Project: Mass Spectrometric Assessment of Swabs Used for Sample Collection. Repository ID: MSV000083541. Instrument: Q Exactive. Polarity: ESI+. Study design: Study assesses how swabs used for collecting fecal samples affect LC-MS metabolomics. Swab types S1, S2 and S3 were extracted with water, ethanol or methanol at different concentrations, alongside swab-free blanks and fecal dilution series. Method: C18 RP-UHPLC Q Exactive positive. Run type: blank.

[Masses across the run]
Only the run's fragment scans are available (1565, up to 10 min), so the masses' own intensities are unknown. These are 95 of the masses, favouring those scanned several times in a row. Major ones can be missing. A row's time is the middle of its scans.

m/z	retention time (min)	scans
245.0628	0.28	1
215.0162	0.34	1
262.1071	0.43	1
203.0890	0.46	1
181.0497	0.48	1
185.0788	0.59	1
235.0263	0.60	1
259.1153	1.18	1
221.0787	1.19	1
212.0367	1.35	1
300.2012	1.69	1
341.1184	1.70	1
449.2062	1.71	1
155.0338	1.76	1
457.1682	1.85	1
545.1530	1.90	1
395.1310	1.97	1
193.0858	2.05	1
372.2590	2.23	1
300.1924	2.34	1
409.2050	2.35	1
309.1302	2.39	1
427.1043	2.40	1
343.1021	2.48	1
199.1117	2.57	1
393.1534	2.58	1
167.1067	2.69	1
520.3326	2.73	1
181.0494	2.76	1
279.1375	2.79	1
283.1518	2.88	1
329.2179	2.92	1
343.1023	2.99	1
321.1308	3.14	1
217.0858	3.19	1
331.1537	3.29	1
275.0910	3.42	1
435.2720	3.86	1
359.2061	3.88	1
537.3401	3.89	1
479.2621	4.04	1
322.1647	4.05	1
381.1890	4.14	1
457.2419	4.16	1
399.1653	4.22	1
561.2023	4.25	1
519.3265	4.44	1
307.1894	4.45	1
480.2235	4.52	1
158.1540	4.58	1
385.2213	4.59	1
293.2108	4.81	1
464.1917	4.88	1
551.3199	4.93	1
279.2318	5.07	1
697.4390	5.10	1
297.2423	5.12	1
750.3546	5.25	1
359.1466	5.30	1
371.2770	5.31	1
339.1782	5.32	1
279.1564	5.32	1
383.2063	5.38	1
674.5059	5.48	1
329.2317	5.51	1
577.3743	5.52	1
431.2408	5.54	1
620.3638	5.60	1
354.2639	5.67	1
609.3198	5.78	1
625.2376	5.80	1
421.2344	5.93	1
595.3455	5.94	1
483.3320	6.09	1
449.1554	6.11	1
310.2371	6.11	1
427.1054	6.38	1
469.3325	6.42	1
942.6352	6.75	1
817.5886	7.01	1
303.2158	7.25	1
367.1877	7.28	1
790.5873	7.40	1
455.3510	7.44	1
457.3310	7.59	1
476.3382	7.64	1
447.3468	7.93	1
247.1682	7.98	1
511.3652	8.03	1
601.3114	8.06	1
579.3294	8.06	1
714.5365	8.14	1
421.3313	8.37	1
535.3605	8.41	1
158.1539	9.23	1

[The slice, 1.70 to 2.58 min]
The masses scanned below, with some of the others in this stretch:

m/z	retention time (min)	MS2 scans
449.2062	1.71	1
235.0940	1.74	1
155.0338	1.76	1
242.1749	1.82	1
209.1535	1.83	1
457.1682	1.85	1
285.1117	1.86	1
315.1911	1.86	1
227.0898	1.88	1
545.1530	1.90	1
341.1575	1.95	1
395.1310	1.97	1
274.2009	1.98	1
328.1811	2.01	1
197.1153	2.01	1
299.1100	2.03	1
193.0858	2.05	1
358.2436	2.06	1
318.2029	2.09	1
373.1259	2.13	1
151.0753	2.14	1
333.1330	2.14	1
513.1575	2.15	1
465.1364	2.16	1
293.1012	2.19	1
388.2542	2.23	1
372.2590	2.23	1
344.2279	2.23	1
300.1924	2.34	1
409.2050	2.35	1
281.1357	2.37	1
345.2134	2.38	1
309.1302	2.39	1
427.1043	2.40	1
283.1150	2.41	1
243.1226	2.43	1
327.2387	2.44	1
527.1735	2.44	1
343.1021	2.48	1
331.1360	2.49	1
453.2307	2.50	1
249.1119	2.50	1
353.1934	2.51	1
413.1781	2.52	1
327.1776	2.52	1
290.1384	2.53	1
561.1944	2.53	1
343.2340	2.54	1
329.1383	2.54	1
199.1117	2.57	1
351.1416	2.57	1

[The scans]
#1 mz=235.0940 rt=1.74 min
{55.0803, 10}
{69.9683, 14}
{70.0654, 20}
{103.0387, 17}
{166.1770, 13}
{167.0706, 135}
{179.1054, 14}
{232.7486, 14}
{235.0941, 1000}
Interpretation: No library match. Formula: undetermined. By mass alone: 103.0387 C4H7O3+, 70.0654 C4H8N+.

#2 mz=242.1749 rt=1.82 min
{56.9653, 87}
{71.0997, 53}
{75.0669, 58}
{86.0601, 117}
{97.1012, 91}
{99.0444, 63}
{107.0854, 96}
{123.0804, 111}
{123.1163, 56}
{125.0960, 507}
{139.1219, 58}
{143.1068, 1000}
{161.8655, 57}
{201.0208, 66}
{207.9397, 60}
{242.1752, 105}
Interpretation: Ion formula probably C13H24NO3+.
Peaks:
86.0601 C4H8NO+
97.1012 C7H13+
99.0444 C5H7O2+
107.0854 C8H11+
123.0804 C8H11O+
123.1163 C9H15+
125.0960 C8H13O+
143.1068 C8H15O2+ (loss of C5H9NO)
242.1752 C13H24NO3+ (precursor)

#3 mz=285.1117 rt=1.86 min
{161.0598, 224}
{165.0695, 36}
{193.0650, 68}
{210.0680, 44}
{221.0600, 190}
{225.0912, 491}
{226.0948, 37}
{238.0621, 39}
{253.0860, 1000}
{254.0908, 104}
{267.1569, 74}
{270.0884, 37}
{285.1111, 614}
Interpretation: Tentatively guaiacyl chalcone, COc1cc(C=CC(O)c2ccc(O)c(OC)c2)ccc1O (C17H18O5, [M+H-H2O]+).
Candidates, with the chance of each:
guaiacyl chalcone, COc1cc(C=CC(O)c2ccc(O)c(OC)c2)ccc1O as [M+H-H2O]+, p=0.53
COc1cc(C=C=Cc2ccc(O)c(OC)c2)ccc1O as [M+H]+, p=0.04
something else, p=0.43
Peaks:
161.0598 C10H9O2+
193.0650 C14H9O+ (loss of C3H8O3)
221.0600 C15H9O2+
225.0912 C15H13O2+ (loss of C2H4O2)
253.0860 C16H13O3+ (loss of CH4O)
285.1111 C17H17O4+ (precursor)

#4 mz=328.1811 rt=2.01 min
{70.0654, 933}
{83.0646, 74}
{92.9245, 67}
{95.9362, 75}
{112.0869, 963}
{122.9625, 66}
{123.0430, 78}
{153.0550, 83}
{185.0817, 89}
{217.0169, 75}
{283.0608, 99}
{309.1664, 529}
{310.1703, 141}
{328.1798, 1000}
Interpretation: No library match. Formula: undetermined. By mass alone: 112.0869 C5H10N3+, 70.0654 C4H8N+. Commonly read as 70.0654 (proline immonium), though other structures fit.

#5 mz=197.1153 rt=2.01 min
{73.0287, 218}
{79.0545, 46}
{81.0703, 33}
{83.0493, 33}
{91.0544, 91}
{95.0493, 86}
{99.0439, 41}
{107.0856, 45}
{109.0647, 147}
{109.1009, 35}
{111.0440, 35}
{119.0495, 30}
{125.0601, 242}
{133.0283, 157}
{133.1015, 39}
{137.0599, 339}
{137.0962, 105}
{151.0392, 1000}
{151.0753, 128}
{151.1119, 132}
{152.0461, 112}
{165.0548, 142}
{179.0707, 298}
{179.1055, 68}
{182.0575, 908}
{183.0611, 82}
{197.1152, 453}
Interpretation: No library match. Formula: undetermined. By mass alone: 125.0601 C7H9O2+, 109.0647 C7H9O+, 73.0287 C3H5O2+.

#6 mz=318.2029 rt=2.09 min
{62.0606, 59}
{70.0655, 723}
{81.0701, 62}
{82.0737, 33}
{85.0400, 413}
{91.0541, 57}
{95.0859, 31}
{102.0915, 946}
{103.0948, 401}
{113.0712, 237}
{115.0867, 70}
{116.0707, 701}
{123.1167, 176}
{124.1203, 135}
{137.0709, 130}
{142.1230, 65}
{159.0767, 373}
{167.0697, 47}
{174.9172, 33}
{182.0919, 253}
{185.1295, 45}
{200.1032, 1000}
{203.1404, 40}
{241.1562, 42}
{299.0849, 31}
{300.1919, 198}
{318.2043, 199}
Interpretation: Ion formula probably C14H28N3O5+.
Peaks:
62.0606 C2H8NO+
70.0655 C4H8N+
81.0701 C6H9+
85.0400 C3H5N2O+
91.0541 C7H7+
102.0915 C5H12NO+
113.0712 C5H9N2O+
115.0867 C5H11N2O+
116.0707 C5H10NO2+
123.1167 C9H15+
137.0709 C7H9N2O+
142.1230 C8H16NO+
159.0767 C6H11N2O3+
167.0697 C9H11O3+
185.1295 C9H17N2O2+
200.1032 C8H14N3O3+
300.1919 C14H26N3O4+ (loss of H2O)
318.2043 C14H28N3O5+ (precursor)

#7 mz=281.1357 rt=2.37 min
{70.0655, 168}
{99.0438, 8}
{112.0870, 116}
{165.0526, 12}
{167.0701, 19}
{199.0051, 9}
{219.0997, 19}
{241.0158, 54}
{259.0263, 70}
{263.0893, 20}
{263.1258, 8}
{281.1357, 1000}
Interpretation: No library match. Formula: undetermined. By mass alone: 112.0870 C5H10N3+, 70.0655 C4H8N+. Commonly read as 70.0655 (proline immonium), though other structures fit.

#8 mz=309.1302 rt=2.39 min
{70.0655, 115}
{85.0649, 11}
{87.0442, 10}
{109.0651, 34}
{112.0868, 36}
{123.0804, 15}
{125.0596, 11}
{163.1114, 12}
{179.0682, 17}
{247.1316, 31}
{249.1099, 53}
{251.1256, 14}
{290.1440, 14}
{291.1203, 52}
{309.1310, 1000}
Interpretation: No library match. Candidate ion formulas, none certain: C12H17N6O4+, score 0.71. Top candidate: [M+H]+ of C12H16N6O4. If C12H17N6O4+: fragments: 291.1203 C12H15N6O3+, 251.1256 C10H15N6O2+, 249.1099 C10H13N6O2+, 179.0682 C6H7N6O+, 125.0596 C7H9O2+, 123.0804 C8H11O+, 112.0868 C5H10N3+, 109.0651 C7H9O+, 87.0442 C4H7O2+, 85.0649 C5H9O+, 70.0655 C4H8N+. Neutral losses: H2O to 291.1203, C2H4O2 to 249.1099.

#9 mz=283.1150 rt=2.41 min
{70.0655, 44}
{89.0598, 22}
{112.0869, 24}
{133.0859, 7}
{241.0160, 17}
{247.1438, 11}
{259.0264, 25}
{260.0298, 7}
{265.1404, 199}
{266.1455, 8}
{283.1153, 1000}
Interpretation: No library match. Formula: undetermined. By mass alone: 112.0869 C5H10N3+, 89.0598 C4H9O2+, 70.0655 C4H8N+. Commonly read as 70.0655 (proline immonium), though other structures fit.

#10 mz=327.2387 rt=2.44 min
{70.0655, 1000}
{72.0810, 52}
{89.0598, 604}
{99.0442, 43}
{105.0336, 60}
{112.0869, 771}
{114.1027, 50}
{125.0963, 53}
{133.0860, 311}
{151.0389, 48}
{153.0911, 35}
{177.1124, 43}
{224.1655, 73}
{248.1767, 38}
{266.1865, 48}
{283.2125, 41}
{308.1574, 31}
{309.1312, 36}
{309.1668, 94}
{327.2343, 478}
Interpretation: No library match. Formula: undetermined. By mass alone: 125.0963 C8H13O+, 114.1027 C5H12N3+, 112.0869 C5H10N3+, 89.0598 C4H9O2+, 72.0810 C4H10N+, 70.0655 C4H8N+. Commonly read as 89.0598 (polyethylene glycol unit), 70.0655 (proline immonium), though other structures fit.

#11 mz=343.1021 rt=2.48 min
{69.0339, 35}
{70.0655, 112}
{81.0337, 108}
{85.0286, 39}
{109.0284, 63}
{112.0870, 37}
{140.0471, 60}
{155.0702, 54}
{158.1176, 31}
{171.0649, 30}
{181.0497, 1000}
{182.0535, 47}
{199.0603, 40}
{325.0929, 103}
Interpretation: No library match. Formula: undetermined. Neutral losses: H2O to 325.0929, C6H10O5 to 181.0497. By mass alone: 155.0702 C8H11O3+, 109.0284 C6H5O2+, 81.0337 C5H5O+, 70.0655 C4H8N+.

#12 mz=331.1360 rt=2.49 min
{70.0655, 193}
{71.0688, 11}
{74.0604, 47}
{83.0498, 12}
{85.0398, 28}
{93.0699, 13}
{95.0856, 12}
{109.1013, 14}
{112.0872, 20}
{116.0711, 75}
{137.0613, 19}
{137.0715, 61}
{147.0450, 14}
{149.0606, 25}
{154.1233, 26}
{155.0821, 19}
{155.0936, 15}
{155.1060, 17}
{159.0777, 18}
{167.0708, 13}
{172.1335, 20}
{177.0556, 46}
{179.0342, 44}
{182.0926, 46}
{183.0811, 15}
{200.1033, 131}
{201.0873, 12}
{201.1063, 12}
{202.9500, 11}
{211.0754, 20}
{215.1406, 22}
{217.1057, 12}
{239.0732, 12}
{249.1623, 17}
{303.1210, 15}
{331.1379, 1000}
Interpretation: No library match. Candidate ion formulas, none certain: C11H19N6O6+, score 0.18. By mass alone: 172.1335 C9H18NO2+, 167.0708 C9H11O3+, 116.0711 C5H10NO2+, 112.0872 C5H10N3+, 109.1013 C8H13+, 95.0856 C7H11+, 93.0699 C7H9+, 85.0398 C3H5N2O+, 83.0498 C5H7O+, 74.0604 C3H8NO+, 70.0655 C4H8N+. Commonly read as 70.0655 (proline immonium), though other structures fit.

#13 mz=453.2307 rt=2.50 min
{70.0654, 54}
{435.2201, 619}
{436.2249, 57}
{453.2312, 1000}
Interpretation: C19H34N4NaO7+; most likely C19H34N4O7 as [M+Na]+. No structure assigned. Another ion of the same compound would help confirm this.
Peaks:
70.0654 C4H8N+
435.2201 C19H32N4NaO6+ (loss of H2O)
453.2312 C19H34N4NaO7+ (precursor)

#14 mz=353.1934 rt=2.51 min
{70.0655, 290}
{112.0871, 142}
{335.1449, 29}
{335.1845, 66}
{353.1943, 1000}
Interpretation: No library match. Candidate ion formulas, none certain: C15H25N6O4+, score 0.09. Neutral losses: H2O to 335.1845. By mass alone: 112.0871 C5H10N3+, 70.0655 C4H8N+. Commonly read as 70.0655 (proline immonium), though other structures fit.

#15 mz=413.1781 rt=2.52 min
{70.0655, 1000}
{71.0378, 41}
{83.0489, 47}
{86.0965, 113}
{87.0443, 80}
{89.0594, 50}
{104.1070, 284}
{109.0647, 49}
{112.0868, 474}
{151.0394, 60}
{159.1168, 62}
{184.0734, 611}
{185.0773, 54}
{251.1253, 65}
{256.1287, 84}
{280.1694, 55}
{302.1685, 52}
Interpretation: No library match. Formula: undetermined. By mass alone: 159.1168 C12H15+, 112.0868 C5H10N3+, 104.1070 C5H14NO+, 87.0443 C4H7O2+, 86.0965 C5H12N+, 70.0655 C4H8N+. Commonly read as 104.1070 (choline), 70.0655 (proline immonium), though other structures fit.

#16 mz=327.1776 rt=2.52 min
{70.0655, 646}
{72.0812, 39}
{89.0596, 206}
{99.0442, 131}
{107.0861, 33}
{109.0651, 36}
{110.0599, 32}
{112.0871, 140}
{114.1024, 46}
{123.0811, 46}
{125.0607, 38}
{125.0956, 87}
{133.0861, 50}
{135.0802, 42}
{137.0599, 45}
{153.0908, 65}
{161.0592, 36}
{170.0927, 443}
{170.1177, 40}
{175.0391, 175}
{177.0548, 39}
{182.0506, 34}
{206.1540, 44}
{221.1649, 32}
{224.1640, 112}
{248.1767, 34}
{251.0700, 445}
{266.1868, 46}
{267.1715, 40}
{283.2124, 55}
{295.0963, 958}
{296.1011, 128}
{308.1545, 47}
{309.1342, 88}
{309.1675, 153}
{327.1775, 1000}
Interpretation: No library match. Formula: undetermined. Neutral losses: H2O to 309.1675. By mass alone: 170.0927 C7H12N3O2+, 133.0861 C6H13O3+, 112.0871 C5H10N3+, 99.0442 C5H7O2+, 89.0596 C4H9O2+, 70.0655 C4H8N+. Commonly read as 89.0596 (polyethylene glycol unit), 70.0655 (proline immonium), though other structures fit.

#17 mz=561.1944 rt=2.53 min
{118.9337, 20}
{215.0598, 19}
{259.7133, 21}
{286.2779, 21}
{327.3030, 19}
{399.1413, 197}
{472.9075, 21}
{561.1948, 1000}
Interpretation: Ion formula probably C26H34NaO12+.
Candidates for C26H34O12 [M+Na]+, with the chance of each:
Diosbulbinoside F, COC(=O)C1CC(O)CC2C1=C(OC1OC(CO)C(O)C(O)C1O)CC1C(=O)OC(c3ccoc3)CC12C, p=0.17
something else, p=0.83
Peaks:
399.1413 C20H24NaO7+
561.1948 C26H34NaO12+ (precursor)

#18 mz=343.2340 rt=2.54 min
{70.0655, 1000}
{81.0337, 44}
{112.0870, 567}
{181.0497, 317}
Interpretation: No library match. Formula: undetermined. By mass alone: 112.0870 C5H10N3+, 70.0655 C4H8N+. Commonly read as 70.0655 (proline immonium), though other structures fit.

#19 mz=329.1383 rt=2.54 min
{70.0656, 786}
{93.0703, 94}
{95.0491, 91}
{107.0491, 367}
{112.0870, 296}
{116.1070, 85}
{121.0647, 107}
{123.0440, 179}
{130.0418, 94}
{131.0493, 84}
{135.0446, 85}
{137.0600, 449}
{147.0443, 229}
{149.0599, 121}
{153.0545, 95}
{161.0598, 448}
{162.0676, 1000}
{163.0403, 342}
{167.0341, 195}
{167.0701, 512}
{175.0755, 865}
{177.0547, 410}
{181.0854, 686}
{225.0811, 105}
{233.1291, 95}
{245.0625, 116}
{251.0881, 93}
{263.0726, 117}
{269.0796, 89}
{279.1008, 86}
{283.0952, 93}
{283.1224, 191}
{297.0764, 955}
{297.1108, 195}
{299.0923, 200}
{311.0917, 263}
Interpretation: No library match. Formula: undetermined. By mass alone: 153.0545 C8H9O3+, 123.0440 C7H7O2+, 121.0647 C8H9O+, 116.1070 C6H14NO+, 112.0870 C5H10N3+, 107.0491 C7H7O+, 95.0491 C6H7O+, 93.0703 C7H9+, 70.0656 C4H8N+. Commonly read as 70.0656 (proline immonium), though other structures fit.

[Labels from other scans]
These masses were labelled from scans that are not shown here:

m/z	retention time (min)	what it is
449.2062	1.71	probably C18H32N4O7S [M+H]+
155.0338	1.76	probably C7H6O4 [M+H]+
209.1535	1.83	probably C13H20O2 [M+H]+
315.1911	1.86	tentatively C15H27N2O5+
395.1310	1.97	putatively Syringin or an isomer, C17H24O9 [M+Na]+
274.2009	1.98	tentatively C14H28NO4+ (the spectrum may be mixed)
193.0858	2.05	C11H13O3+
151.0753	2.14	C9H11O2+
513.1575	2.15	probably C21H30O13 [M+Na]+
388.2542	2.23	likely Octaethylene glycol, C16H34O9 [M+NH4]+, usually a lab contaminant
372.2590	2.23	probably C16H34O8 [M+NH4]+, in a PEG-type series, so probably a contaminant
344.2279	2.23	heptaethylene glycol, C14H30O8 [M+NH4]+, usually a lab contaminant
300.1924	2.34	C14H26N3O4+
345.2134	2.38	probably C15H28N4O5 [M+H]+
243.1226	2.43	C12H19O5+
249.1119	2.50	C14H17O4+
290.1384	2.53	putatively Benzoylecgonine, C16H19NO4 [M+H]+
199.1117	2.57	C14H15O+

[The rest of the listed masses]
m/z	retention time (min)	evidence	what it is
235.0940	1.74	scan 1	unknown
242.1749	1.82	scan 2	tentatively C13H24NO3+
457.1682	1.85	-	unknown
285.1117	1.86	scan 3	tentatively guaiacyl chalcone, C17H18O5 [M+H-H2O]+
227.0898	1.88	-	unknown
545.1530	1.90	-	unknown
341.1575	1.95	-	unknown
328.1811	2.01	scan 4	unknown
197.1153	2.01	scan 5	unknown
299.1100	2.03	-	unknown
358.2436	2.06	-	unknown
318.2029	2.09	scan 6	tentatively C14H28N3O5+
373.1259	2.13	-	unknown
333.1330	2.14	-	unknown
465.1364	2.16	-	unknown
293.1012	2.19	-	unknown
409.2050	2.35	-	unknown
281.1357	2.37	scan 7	unknown
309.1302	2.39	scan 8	unknown
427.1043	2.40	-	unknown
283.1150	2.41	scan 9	unknown
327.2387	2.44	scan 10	unknown
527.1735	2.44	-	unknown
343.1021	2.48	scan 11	unknown
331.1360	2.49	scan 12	unknown
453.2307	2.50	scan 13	probably C19H34N4O7 [M+Na]+
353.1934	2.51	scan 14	unknown
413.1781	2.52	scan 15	unknown
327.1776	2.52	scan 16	unknown
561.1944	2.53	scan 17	tentatively C26H34NaO12+
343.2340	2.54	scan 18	unknown
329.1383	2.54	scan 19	unknown
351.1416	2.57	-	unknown